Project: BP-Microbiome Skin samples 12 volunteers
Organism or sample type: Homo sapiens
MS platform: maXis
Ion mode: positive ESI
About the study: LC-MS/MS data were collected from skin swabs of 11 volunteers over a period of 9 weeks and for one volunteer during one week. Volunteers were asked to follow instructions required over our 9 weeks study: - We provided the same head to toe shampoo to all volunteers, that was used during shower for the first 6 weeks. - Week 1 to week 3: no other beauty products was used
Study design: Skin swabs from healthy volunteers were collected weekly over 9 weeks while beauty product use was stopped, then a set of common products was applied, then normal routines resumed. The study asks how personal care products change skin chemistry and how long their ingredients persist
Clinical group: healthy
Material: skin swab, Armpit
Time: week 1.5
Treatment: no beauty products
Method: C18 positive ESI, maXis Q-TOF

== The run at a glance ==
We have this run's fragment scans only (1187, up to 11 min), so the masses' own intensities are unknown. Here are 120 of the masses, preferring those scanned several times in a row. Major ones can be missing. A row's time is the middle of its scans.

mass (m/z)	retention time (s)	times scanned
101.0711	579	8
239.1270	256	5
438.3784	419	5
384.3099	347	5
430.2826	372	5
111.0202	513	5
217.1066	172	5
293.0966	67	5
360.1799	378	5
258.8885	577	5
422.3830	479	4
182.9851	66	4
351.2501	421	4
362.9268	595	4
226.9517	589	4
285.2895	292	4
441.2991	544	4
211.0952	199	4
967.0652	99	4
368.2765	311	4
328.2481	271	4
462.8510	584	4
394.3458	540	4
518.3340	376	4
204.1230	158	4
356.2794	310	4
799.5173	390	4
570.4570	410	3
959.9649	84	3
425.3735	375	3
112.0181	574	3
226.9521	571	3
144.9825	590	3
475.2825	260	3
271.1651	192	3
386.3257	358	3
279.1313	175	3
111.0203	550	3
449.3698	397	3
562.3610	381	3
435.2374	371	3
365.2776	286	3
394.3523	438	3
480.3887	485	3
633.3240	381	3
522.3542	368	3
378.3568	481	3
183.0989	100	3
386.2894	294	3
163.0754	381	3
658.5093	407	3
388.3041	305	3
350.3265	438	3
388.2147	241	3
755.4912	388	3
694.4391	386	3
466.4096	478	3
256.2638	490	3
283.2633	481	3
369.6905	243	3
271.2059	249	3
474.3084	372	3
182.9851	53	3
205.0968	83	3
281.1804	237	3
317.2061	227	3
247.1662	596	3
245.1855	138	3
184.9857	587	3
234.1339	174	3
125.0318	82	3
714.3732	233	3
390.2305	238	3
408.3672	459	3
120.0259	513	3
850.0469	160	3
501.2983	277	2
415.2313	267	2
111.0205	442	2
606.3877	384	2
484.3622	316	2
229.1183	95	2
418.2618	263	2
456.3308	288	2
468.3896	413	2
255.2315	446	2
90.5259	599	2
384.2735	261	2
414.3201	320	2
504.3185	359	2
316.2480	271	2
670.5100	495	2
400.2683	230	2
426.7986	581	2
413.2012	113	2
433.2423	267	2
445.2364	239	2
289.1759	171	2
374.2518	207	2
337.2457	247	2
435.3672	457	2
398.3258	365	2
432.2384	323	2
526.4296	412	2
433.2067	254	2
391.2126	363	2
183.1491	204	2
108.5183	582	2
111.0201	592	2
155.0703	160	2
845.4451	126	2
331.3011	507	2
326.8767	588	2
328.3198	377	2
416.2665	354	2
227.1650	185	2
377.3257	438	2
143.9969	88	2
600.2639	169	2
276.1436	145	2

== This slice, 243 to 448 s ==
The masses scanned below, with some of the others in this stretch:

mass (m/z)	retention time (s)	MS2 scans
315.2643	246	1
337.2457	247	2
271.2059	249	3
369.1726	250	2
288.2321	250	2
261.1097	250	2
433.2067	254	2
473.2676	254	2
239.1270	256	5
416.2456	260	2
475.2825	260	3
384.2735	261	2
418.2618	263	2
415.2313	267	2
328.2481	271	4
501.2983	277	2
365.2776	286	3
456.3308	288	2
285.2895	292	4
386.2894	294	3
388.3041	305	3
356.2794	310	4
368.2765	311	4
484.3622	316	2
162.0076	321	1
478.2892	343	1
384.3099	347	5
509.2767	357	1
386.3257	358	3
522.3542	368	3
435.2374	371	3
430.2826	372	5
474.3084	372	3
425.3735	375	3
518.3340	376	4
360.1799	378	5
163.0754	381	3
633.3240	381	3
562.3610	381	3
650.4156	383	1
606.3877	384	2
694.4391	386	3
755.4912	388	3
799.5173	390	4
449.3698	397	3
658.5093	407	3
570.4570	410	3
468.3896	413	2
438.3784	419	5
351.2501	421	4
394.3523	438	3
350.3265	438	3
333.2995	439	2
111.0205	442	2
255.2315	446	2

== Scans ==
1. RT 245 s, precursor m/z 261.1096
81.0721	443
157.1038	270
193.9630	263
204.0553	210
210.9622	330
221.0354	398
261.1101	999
Best ion formula, uncertain: C13H18NaO4+. This ion alone may not settle the call.

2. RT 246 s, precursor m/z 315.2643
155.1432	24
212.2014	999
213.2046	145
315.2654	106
[M+H]+ of C17H34N2O3; best candidate, uncertain: 2-[3-(decanoylamino)propyl-dimethylazaniumyl]acetate, CCCCCCCCCC(=O)NCCC[N+](C)(C)CC(=O)[O-].
Candidates for C17H34N2O3 [M+H]+, with the chance of each: 54% 2-[3-(decanoylamino)propyl-dimethylazaniumyl]acetate, CCCCCCCCCC(=O)NCCC[N+](C)(C)CC(=O)[O-]; 46% none of these

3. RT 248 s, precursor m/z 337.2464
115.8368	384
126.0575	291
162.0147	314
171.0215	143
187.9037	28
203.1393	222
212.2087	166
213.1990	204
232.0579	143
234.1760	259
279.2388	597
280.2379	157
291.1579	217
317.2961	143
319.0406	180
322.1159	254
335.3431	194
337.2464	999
Elutes with scan 2, and together they fit one molecule, C17H34N2O3, as [M+H]+ there and [M+Na]+ here. So this ion is probably C17H34N2NaO3+.

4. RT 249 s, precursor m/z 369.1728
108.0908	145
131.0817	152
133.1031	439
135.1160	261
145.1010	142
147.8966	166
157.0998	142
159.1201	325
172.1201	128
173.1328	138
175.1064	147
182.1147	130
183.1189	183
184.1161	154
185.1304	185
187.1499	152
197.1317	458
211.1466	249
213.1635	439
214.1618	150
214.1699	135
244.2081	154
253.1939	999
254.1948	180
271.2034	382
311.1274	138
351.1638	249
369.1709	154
Losses from the precursor: H2O to 351.1638. [M+H]+ of C19H28O5S; best candidate, uncertain: dehydroepiandrosterone sulfate, CC12CCC3C(CC=C4CC(OS(=O)(=O)O)CCC43C)C1CCC2=O. Class: Steroids and steroid derivatives.
Candidates for C19H28O5S [M+H]+, with the chance of each: 56% dehydroepiandrosterone sulfate, CC12CCC3C(CC=C4CC(OS(=O)(=O)O)CCC43C)C1CCC2=O; 7% CC1CC2C(CC=C3CC(OS(=O)(=O)O)CCC32C)C2CCC(=O)C12; 4% CC12CCC3C(CC=C4CC(OSOOO)CCC43C)C1CCC2=O; 33% none of these

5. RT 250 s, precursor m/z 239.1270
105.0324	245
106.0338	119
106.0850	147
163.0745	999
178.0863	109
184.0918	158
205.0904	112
Ion C13H19O4+, likely [M+H]+ of C13H18O4; structure open. Class: Benzene and substituted derivatives. A better scan would help confirm this.
Candidates for C13H18O4 [M+H]+, with the chance of each: 17% 1-(2-hydroxypropoxy)propan-2-yl benzoate, CC(O)COCC(C)OC(=O)c1ccccc1; 8% 1-(1-hydroxypropan-2-yloxy)propan-2-yl benzoate, CC(CO)OCC(C)OC(=O)c1ccccc1; 8% 2-(2-hydroxypropoxy)propyl benzoate, CC(O)COC(C)COC(=O)c1ccccc1; 5% 3-(3-hydroxypropoxy)propyl benzoate, O=C(OCCCOCCCO)c1ccccc1; 4% 2-(1-hydroxypropan-2-yloxy)propyl benzoate, CC(CO)OC(C)COC(=O)c1ccccc1; 58% none of these

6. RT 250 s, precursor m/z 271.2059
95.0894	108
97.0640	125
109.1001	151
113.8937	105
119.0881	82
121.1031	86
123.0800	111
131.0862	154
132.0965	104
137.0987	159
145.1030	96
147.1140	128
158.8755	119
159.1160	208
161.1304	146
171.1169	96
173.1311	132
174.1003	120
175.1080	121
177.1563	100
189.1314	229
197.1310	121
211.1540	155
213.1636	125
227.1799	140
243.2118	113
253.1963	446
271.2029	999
Losses from the precursor: H2O to 253.1963, CO to 243.2118. Peaks explained: 253.1963 C19H25+, 159.1160 C12H15+, 131.0862 C10H11+. Ion formula C19H27O+; adduct and structure open.

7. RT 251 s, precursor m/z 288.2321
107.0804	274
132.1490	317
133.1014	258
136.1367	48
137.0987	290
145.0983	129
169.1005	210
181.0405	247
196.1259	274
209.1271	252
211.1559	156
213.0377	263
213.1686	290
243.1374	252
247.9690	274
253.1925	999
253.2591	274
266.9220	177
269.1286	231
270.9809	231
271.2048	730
Losses from the precursor: NH3 to 271.2048. Ion formula C19H30NO+; adduct and structure open. Much of the strong signal is not assigned to this ion.

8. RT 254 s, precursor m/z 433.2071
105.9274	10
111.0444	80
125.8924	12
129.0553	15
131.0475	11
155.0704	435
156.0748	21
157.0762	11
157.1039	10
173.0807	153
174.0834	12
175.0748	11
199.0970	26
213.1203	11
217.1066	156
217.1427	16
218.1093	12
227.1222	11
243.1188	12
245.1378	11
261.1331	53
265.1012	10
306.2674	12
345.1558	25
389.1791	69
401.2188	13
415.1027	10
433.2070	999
Assigned ions: 389.1791 C18H29O9+, 261.1331 C12H21O6+, 217.1066 C10H17O5+, 173.0807 C8H13O4+, 155.0704 C8H11O3+, 111.0444 C6H7O2+. [M+H]+ of C20H32O10; best candidate, uncertain: 1,4,7,14,17,20-hexaoxacyclohexacosane-8,13,21,26-tetrone, O=C1CCCCC(=O)OCCOCCOC(=O)CCCCC(=O)OCCOCCO1.
Candidates for C20H32O10 [M+H]+, with the chance of each: 64% 1,4,7,14,17,20-hexaoxacyclohexacosane-8,13,21,26-tetrone, O=C1CCCCC(=O)OCCOCCOC(=O)CCCCC(=O)OCCOCCO1; 36% none of these

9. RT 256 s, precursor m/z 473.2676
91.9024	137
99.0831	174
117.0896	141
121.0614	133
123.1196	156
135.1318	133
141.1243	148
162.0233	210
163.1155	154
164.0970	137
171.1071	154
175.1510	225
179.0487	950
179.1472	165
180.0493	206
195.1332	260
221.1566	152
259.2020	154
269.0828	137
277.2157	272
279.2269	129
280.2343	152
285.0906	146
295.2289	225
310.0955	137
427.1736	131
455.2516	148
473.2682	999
Fragments: 277.2157 C18H29O2+, 195.1332 C7H19N2O4+, 175.1510 C10H23S+. Best ion formula, uncertain: C23H41N2O6S+.

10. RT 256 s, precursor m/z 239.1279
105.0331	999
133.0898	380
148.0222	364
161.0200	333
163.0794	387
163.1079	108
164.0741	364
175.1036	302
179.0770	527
Ion formula C13H19O4+; adduct and structure open. A better scan would help confirm this. Much of the strong signal is not assigned to this ion.

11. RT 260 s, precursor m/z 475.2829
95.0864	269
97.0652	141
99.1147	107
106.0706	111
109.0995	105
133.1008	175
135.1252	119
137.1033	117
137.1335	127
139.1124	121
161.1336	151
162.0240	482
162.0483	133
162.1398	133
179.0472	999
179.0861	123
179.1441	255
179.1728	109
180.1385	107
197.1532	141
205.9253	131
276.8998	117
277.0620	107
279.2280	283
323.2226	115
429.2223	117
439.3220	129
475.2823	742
Ion C23H43N2O6S+, likely [M+H]+ of C23H42N2O6S; structure open. Class: Carboxylic acids and derivatives. A better scan would help confirm this.

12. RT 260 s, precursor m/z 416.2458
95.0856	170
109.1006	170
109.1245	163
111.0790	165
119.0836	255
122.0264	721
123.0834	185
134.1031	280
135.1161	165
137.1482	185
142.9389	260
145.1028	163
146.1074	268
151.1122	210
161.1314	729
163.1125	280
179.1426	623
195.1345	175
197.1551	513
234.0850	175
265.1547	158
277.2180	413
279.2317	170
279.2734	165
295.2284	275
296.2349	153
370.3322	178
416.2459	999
Small ions: 95.0856 C7H11+.

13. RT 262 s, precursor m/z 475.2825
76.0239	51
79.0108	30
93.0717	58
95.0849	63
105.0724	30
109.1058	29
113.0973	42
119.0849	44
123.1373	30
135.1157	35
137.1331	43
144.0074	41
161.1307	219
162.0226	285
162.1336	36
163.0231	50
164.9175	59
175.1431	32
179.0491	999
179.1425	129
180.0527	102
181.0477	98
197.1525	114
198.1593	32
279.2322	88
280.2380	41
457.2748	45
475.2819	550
Ion C23H43N2O6S+, likely [M+H]+ of C23H42N2O6S; structure open.

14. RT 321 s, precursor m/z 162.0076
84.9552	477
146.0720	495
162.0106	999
Reads as inorganic or metal-containing ion. A better scan would help confirm this.

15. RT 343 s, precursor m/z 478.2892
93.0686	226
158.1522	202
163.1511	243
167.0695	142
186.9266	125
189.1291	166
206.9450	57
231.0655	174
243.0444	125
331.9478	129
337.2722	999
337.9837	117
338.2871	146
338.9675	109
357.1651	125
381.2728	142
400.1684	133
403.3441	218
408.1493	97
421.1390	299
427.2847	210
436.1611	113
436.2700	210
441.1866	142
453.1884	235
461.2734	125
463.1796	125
Losses from the precursor: C2H8NO4P to 337.2722. Best ion formula, uncertain: C23H45NO7P+. A better scan would help confirm this.

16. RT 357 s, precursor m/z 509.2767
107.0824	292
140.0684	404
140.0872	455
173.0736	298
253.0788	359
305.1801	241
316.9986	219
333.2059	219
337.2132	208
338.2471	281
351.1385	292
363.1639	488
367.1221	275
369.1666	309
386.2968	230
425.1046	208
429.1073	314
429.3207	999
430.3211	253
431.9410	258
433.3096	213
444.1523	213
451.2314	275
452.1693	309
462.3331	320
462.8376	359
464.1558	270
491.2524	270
Losses from the precursor: SO3 to 429.3207. Best ion formula, uncertain: C22H46NaO9S+. This ion alone may not settle the call. Much of the strong signal is not assigned to this ion.

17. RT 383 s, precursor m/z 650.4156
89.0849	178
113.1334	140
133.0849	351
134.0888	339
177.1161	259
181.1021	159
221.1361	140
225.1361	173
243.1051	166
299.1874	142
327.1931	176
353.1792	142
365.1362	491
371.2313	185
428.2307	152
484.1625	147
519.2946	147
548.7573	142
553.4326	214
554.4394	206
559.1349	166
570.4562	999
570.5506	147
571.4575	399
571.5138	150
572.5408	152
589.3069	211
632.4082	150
Losses from the precursor: H2O to 632.4082. Small ions: 113.1334 C8H17+. Tentative formulas, best first: C36H61NO7P+, score 0.34.

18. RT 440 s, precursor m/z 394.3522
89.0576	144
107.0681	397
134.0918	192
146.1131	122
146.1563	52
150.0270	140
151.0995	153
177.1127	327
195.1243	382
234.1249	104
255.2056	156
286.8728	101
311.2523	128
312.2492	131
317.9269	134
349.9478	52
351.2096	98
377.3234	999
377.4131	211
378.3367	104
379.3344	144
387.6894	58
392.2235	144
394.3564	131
Losses from the precursor: NH3 to 377.3234. Ion formula C21H48NO5+; adduct and structure open. A better scan would help confirm this.

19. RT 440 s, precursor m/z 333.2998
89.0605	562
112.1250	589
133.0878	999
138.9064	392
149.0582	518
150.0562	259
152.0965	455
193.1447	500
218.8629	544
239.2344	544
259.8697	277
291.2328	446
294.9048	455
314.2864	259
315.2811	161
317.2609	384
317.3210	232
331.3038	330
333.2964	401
Best ion formula, uncertain: C19H41O4+. A better scan would help confirm this. Much of the strong signal is not assigned to this ion.

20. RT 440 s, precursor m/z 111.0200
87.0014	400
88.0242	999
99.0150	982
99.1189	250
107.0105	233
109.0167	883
Best ion formula, uncertain: C2H8O3P+. A better scan would help confirm this. Much of the strong signal is not assigned to this ion.

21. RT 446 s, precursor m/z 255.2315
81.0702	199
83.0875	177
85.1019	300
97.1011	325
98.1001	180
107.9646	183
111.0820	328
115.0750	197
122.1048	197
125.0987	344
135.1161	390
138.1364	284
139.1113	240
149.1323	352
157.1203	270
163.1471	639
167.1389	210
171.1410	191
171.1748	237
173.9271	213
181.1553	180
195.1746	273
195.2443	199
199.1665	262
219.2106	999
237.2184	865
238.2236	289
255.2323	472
Losses from the precursor: 2 H2O to 219.2106. Ion formula C16H31O2+; adduct and structure open. Much of the strong signal is not assigned to this ion.

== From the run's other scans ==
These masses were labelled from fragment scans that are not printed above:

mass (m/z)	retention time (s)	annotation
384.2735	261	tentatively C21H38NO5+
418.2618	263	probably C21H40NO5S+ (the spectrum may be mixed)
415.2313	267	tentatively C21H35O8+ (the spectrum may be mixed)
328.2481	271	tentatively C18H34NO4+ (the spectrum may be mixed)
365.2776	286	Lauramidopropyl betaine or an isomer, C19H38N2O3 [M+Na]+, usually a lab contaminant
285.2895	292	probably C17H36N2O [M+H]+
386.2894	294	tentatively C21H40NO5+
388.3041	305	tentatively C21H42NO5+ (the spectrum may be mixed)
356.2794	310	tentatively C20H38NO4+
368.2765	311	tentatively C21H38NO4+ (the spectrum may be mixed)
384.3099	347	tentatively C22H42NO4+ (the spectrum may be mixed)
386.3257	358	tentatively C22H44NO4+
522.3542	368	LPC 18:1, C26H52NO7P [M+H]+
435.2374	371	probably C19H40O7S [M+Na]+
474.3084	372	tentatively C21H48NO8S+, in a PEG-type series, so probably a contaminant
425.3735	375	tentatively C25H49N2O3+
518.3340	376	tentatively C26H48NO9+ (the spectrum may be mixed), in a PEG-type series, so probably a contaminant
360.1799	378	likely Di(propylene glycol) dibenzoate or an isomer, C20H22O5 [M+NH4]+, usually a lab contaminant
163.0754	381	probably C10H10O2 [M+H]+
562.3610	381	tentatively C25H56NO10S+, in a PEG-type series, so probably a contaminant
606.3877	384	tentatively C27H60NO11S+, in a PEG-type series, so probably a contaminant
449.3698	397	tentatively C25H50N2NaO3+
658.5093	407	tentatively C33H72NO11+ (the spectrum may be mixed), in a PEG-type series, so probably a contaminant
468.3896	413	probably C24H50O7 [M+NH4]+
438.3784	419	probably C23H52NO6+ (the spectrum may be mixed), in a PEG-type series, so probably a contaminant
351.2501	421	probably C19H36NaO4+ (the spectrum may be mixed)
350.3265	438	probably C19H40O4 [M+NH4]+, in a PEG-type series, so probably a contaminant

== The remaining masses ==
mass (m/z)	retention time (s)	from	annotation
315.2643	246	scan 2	tentatively 2-[3-(decanoylamino)propyl-dimethylazaniumyl]acetate, C17H34N2O3 [M+H]+, usually a lab contaminant
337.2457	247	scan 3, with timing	probably [M+Na]+ of the molecule that gives 315.2643 (C17H34N2O3), usually a lab contaminant
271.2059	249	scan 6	probably C19H27O+
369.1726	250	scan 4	tentatively dehydroepiandrosterone sulfate, C19H28O5S [M+H]+
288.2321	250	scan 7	probably C19H30NO+ (the spectrum may be mixed)
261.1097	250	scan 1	tentatively C13H18NaO4+
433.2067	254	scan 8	tentatively 1,4,7,14,17,20-hexaoxacyclohexacosane-8,13,21,26-tetrone, C20H32O10 [M+H]+, usually a lab contaminant
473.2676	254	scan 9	tentatively C23H41N2O6S+
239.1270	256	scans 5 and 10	probably C13H18O4 [M+H]+
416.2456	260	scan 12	unassigned
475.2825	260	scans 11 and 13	probably C23H42N2O6S [M+H]+
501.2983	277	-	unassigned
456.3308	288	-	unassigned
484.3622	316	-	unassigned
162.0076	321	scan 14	probably an inorganic or metal-containing ion
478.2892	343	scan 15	tentatively C23H45NO7P+
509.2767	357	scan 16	tentatively C22H46NaO9S+ (the spectrum may be mixed)
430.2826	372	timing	probably [M+NH4]+ of the molecule that gives 435.2374 (C19H40O7S)
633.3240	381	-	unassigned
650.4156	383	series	likely a PEG-type polymer or detergent, in a series 44.026 Da apart in neutral mass
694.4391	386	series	likely a PEG-type polymer or detergent, in a series 44.026 Da apart in neutral mass
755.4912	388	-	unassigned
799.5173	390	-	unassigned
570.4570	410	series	likely a PEG-type polymer or detergent, in a series 44.026 Da apart in neutral mass
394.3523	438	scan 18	probably C21H48NO5+, in a PEG-type series, so probably a contaminant
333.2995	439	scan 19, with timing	probably [M+H]+ of the molecule that gives 350.3265 (C19H40O4), in a PEG-type series, so probably a contaminant
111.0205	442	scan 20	tentatively C2H8O3P+ (the spectrum may be mixed)
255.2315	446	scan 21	probably C16H31O2+ (the spectrum may be mixed)

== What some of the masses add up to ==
- At 246 s, 2 masses probably come from one molecule, tentatively 2-[3-(decanoylamino)propyl-dimethylazaniumyl]acetate (C17H34N2O3), usually a lab contaminant: 315.2643 [M+H]+ and 337.2457 [M+Na]+.
- At 371 s, 2 masses probably come from one molecule, C19H40O7S: 435.2374 [M+Na]+ and 430.2826 [M+NH4]+.
- At 438 s, 2 masses probably come from one molecule, C19H40O4, in a PEG-type series, so probably a contaminant: 350.3265 [M+NH4]+ and 333.2995 [M+H]+.